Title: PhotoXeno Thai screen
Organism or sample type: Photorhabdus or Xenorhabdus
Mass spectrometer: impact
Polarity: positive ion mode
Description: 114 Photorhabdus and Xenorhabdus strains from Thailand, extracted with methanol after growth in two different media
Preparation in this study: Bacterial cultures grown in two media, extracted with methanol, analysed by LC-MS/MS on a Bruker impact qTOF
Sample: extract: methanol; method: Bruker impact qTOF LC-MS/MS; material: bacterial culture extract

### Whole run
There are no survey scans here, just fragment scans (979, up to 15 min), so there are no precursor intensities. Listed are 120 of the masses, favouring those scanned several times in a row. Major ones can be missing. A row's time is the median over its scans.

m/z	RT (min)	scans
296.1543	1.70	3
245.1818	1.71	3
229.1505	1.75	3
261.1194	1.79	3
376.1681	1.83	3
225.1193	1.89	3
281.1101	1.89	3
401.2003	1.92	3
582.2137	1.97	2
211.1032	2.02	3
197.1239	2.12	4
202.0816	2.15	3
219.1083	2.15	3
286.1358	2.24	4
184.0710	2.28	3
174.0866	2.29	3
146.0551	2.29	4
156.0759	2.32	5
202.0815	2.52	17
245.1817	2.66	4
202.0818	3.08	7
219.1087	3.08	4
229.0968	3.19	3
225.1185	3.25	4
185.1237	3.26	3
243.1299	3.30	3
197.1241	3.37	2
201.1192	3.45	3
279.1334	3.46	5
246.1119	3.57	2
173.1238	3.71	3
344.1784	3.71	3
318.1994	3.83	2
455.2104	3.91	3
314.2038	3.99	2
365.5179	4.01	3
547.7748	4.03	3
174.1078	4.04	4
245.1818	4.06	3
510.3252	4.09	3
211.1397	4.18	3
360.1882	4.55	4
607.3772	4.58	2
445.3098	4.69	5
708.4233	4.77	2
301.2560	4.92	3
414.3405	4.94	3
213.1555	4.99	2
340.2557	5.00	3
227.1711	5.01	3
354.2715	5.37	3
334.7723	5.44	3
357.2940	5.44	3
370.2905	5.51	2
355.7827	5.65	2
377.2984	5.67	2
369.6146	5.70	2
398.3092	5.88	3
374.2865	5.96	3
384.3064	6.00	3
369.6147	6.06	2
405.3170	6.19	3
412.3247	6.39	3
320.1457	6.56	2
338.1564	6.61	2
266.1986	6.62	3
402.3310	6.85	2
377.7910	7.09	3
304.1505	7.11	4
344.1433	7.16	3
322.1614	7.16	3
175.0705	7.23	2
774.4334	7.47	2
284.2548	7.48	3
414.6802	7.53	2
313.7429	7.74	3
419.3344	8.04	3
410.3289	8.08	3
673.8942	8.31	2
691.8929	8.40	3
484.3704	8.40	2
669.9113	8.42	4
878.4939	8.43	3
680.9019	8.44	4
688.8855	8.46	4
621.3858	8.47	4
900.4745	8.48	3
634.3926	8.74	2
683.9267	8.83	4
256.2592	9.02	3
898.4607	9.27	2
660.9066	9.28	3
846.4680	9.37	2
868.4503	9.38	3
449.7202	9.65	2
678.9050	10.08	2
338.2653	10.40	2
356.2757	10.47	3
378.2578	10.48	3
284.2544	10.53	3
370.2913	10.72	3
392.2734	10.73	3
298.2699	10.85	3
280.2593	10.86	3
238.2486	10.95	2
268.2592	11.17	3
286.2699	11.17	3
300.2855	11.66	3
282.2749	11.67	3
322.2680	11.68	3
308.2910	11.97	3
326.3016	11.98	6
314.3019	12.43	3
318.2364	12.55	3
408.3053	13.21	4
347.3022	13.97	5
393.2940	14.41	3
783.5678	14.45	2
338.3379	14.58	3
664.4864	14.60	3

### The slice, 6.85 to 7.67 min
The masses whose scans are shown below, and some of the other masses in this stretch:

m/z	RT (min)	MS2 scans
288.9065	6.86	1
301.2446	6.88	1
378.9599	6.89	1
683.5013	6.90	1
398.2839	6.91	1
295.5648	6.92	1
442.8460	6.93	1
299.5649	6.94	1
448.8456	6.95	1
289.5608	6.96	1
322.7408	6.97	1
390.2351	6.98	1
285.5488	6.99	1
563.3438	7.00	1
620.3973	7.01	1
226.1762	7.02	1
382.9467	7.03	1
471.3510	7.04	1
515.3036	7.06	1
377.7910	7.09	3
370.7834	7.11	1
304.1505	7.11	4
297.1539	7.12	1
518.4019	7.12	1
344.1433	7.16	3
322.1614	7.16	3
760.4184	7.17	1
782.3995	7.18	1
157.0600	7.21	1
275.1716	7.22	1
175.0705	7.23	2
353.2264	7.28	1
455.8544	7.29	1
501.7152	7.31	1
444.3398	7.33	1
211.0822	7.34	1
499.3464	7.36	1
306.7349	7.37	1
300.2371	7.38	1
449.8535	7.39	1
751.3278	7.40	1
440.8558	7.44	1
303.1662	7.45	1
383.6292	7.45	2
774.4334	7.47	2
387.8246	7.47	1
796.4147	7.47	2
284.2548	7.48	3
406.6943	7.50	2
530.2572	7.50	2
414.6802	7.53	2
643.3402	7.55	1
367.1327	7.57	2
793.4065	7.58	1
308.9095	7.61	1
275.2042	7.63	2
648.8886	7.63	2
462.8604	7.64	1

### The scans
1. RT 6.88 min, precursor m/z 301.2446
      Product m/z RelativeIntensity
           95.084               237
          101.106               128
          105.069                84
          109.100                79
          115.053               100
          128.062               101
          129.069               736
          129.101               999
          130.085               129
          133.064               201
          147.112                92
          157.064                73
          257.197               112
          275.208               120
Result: [M+H]+ of C16H32N2O3; best candidate, uncertain: Lys-C10:0, CCCCCCCCCC(=O)NC(CCCCN)C(=O)O. A better scan would help confirm this.
Annotated peaks: m/z 147.112 C6H15N2O2+ | m/z 133.064 C9H9O+ | m/z 130.085 C6H12NO2+ | m/z 129.069 C10H9+ | m/z 115.053 C9H7+ | m/z 109.100 C8H13+ | m/z 105.069 C8H9+ | m/z 101.106 C5H13N2+ | m/z 95.084 C7H11+
Structure candidates for C16H32N2O3 [M+H]+, most likely first: Lys-C10:0, CCCCCCCCCC(=O)NC(CCCCN)C(=O)O: 60% | none of these: 40%

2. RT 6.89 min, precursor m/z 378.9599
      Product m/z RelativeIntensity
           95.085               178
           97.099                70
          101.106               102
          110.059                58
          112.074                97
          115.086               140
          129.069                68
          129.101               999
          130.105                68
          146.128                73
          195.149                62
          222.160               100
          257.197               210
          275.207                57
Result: Low-mass fragments fit 146.128 C6H16N3O+, 115.086 C5H11N2O+, 101.106 C5H13N2+, 97.099 C7H13+. Formula: undetermined. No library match.

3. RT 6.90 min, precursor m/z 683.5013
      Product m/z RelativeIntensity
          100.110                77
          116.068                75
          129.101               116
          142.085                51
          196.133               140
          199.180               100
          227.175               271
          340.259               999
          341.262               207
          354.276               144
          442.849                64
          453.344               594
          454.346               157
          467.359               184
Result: Low-mass fragments fit 116.068 C5H10NO2+, 100.110 C6H14N+. Formula: undetermined. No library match.

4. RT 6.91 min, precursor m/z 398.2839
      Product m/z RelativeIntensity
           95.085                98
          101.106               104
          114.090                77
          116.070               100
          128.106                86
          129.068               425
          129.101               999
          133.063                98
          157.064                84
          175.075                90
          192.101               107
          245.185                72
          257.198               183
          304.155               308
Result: Low-mass fragments fit 116.070 C5H10NO2+, 101.106 C5H13N2+. Formula: undetermined. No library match.

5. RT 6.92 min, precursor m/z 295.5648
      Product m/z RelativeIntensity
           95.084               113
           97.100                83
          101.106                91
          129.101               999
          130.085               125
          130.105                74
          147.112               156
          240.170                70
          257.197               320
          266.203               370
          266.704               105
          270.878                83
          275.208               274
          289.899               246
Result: Formula: undetermined. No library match.

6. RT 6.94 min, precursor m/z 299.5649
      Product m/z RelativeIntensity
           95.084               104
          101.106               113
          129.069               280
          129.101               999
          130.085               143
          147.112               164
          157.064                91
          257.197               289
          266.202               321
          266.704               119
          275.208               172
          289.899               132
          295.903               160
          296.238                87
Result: Formula: undetermined. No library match.

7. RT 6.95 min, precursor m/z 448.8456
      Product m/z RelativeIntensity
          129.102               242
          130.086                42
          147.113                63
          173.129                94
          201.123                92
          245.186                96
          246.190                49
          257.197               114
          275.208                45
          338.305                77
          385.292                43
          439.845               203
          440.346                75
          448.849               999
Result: Formula: undetermined. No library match.

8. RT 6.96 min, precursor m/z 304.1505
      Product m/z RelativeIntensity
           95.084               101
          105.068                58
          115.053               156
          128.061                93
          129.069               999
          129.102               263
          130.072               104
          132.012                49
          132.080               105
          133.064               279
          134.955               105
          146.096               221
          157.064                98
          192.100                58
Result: Tentative formulas, best first: C12H22N3O6+, score 0.12. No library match.

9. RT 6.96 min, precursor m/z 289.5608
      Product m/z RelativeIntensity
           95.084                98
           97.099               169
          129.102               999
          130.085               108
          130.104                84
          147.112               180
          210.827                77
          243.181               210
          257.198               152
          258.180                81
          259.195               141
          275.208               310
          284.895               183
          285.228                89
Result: Formula: undetermined. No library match.

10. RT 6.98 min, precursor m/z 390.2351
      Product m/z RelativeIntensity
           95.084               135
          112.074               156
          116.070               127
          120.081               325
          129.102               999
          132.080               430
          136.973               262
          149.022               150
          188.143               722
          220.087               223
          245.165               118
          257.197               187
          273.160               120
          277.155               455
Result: Best ion formula, uncertain: C21H32N3O4+. A better scan would help confirm this.
Annotated peaks: m/z 273.160 C16H21N2O2+ | m/z 245.165 C15H21N2O+ | m/z 188.143 C13H18N+ | m/z 149.022 C8H5O3+ | m/z 132.080 C9H10N+ | m/z 120.081 C8H10N+ | m/z 116.070 C5H10NO2+ | m/z 112.074 C6H10NO+ | m/z 95.084 C7H11+

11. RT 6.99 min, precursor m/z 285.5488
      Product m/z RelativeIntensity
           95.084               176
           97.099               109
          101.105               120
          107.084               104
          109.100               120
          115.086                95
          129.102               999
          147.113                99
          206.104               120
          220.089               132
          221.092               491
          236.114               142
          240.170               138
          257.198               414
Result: Formula: undetermined. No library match.

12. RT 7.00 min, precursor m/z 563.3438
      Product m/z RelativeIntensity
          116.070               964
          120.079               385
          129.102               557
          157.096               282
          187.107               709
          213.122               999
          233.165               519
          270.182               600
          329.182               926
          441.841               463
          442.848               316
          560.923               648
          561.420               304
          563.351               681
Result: Low-mass fragments fit 116.070 C5H10NO2+. Formula: undetermined. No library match.

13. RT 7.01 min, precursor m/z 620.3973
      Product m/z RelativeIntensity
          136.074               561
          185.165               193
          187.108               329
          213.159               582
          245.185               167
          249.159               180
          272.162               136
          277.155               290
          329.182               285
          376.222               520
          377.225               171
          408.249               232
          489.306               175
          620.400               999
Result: C32H54N5O7+; most likely C32H53N5O7 as [M+H]+. No structure assigned.
Annotated peaks: m/z 620.400 precursor | m/z 408.249 C21H34N3O5+ | m/z 376.222 C20H30N3O4+ | m/z 249.159 C14H21N2O2+ | m/z 245.185 C12H25N2O3+ | m/z 213.159 C11H21N2O2+ | m/z 187.108 C8H15N2O3+ | m/z 185.165 C10H21N2O+ | m/z 136.074 C8H10NO+

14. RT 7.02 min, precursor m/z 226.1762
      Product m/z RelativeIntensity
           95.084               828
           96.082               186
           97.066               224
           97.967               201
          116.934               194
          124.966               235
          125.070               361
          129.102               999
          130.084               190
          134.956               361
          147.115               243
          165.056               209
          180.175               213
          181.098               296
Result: Formula: undetermined. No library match.

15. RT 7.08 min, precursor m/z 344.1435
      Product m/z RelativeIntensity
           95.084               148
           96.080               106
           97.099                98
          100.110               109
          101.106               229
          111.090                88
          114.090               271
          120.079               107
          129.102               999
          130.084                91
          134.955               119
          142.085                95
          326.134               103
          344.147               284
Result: Mass differences fit H2O to 326.134. Tentative formulas, best first: C14H22N3O7+, score 0.51. If right, neutral C14H21N3O7, [M+H]+. If C14H22N3O7+: fragment formulas: 326.134 C14H20N3O6+, 142.085 C7H12NO2+, 130.084 C6H12NO2+, 120.079 C8H10N+, 114.090 C6H12NO+, 111.090 C6H11N2+, 101.106 C5H13N2+, 100.110 C6H14N+, 97.099 C7H13+, 96.080 C6H10N+, 95.084 C7H11+. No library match.

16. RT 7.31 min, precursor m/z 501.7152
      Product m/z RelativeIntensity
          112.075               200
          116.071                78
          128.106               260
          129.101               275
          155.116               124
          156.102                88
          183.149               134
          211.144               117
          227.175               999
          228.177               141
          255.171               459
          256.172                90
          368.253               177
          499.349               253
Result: Low-mass fragments fit 116.071 C5H10NO2+. Formula: undetermined. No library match.

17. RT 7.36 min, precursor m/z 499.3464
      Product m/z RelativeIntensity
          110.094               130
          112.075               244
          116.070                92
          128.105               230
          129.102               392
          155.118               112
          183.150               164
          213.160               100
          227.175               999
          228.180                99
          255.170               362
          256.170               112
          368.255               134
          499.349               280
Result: Best ion formula, uncertain: C25H47N4O6+.
Annotated peaks: m/z 499.349 precursor | m/z 256.170 C17H22NO+ | m/z 255.170 C13H23N2O3+ | m/z 227.175 C12H23N2O2+ | m/z 213.160 C11H21N2O2+ | m/z 183.150 C10H19N2O+ | m/z 155.118 C8H15N2O+ | m/z 116.070 C5H10NO2+ | m/z 112.075 C6H10NO+ | m/z 110.094 C7H12N+

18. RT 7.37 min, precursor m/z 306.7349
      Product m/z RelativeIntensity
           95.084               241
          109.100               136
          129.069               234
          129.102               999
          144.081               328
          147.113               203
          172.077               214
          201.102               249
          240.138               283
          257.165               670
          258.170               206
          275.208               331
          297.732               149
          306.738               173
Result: Formula: undetermined. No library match.

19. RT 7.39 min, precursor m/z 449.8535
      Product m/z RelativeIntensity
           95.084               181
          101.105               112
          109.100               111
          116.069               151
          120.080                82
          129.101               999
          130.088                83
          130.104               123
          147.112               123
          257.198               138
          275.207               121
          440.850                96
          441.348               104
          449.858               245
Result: Low-mass fragments fit 116.069 C5H10NO2+, 101.105 C5H13N2+. Formula: undetermined. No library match.

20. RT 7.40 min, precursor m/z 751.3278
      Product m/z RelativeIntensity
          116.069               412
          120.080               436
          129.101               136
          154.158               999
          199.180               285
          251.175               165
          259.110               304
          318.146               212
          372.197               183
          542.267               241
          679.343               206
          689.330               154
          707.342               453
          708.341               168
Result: Mass differences fit CO2 to 707.342. Low-mass fragments fit 154.158 C10H20N+, 116.069 C5H10NO2+. Formula: undetermined. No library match.

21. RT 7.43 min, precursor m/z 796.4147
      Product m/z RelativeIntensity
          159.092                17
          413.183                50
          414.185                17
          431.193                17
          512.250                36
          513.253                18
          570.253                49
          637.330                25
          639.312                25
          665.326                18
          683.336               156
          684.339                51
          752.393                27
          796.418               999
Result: C38H59N7NaO10+; most likely C38H59N7O10 as [M+Na]+. No structure assigned. This ion alone may not settle the call.
Annotated peaks: m/z 796.418 precursor | m/z 159.092 C10H11N2+

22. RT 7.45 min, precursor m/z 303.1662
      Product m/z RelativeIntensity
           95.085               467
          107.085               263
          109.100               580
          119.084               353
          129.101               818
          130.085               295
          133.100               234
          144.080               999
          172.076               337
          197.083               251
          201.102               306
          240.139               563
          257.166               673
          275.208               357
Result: Best ion formula, uncertain: C17H23N2O3+.
Annotated peaks: m/z 257.166 C16H21N2O+ (loss of CH2O2) | m/z 240.139 C16H18NO+ (loss of CH5NO2) | m/z 201.102 C12H13N2O+ | m/z 172.076 C11H10NO+ | m/z 144.080 C10H10N+ | m/z 133.100 C10H13+ | m/z 130.085 C6H12NO2+ | m/z 119.084 C9H11+ | m/z 109.100 C8H13+ | m/z 107.085 C8H11+ | m/z 95.085 C7H11+

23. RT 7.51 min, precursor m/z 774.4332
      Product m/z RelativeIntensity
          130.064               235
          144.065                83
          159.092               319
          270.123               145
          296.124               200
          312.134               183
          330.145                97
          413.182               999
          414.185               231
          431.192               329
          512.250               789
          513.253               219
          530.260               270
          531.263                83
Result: Appears at about the same time as scan 21, and the two masses fit one molecule, C38H59N7O10, as [M+Na]+ there and [M+H]+ here. That would make the ion C38H60N7O10+.
Annotated peaks: m/z 159.092 C10H11N2+ | m/z 144.065 C6H10NO3+ | m/z 130.064 C9H8N+

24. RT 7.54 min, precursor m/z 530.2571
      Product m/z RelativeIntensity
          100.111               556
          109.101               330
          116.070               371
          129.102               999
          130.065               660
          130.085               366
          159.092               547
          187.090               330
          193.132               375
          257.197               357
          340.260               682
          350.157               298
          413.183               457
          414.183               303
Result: Low-mass fragments fit 116.070 C5H10NO2+, 109.101 C8H13+, 100.111 C6H14N+. Formula: undetermined. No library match.

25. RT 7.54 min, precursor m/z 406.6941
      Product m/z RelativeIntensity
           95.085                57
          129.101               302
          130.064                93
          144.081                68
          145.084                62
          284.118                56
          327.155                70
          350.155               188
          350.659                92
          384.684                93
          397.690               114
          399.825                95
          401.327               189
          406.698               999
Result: Formula: undetermined. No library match.

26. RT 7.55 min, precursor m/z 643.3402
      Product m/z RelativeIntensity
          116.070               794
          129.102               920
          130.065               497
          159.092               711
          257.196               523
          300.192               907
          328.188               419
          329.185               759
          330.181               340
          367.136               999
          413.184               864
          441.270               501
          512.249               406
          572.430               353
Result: Low-mass fragments fit 130.065 C9H8N+, 116.070 C5H10NO2+. Formula: undetermined. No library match.

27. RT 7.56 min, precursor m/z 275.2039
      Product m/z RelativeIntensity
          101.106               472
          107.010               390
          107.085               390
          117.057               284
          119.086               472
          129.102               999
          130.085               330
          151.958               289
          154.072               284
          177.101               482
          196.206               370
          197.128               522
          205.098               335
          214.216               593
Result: Low-mass fragments fit 101.106 C5H13N2+. Formula: undetermined. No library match.

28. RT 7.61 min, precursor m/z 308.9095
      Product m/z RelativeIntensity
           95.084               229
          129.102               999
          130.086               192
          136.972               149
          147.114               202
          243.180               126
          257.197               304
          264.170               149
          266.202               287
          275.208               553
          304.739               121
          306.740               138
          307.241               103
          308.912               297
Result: Formula: undetermined. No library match.

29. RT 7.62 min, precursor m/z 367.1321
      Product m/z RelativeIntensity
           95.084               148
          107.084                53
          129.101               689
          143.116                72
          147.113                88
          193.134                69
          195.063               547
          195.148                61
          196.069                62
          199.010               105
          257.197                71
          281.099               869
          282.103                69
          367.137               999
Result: Tentative formulas, best first: C14H27N2O5S2+, score 0.09. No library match.

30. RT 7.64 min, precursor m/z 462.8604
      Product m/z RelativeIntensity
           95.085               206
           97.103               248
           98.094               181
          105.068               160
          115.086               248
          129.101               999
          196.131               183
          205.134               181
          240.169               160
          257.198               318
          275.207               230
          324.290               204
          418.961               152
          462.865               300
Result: Low-mass fragments fit 115.086 C5H11N2O+. Formula: undetermined. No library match.

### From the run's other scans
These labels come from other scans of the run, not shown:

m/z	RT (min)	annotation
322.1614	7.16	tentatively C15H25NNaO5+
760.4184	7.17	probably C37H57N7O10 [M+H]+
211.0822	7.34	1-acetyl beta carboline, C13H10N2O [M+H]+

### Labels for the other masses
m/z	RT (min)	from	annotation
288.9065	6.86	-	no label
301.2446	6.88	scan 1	tentatively Lys-C10:0, C16H32N2O3 [M+H]+
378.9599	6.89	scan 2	no label
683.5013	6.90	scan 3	no label
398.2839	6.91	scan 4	no label
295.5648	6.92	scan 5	no label
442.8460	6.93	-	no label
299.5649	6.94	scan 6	no label
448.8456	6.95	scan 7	no label
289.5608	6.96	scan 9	no label
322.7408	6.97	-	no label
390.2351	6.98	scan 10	tentatively C21H32N3O4+
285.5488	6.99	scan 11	no label
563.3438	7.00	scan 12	no label
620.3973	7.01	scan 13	probably C32H53N5O7 [M+H]+
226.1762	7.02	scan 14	no label
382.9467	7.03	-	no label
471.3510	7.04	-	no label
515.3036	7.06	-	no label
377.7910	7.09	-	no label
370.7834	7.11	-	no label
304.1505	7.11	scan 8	no label
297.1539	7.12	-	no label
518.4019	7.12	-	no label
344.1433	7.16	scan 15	no label
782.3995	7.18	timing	probably [M+Na]+ of the molecule that gives 760.4184 (C37H57N7O10)
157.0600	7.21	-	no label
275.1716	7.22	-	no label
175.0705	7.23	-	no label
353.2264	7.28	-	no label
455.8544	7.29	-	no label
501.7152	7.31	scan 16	no label
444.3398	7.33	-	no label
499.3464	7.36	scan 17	tentatively C25H47N4O6+
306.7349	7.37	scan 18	no label
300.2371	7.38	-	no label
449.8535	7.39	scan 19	no label
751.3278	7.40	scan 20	no label
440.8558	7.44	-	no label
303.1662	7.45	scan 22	tentatively C17H23N2O3+
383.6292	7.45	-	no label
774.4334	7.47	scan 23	probably C38H59N7O10 [M+H]+
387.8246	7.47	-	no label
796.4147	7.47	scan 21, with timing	probably [M+Na]+ of the molecule that gives 774.4334 (C38H59N7O10)
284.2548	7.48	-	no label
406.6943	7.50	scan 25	no label
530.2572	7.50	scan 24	no label
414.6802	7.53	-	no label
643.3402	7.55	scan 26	no label
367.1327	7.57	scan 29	no label
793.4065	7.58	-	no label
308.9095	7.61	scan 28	no label
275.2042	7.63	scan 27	no label
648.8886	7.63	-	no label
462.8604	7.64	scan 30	no label

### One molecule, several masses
- At 7.17 min, 2 masses probably come from one molecule, C37H57N7O10: 760.4184 [M+H]+ and 782.3995 [M+Na]+.
- At 7.47 min, 2 masses probably come from one molecule, C38H59N7O10: 774.4334 [M+H]+ and 796.4147 [M+Na]+.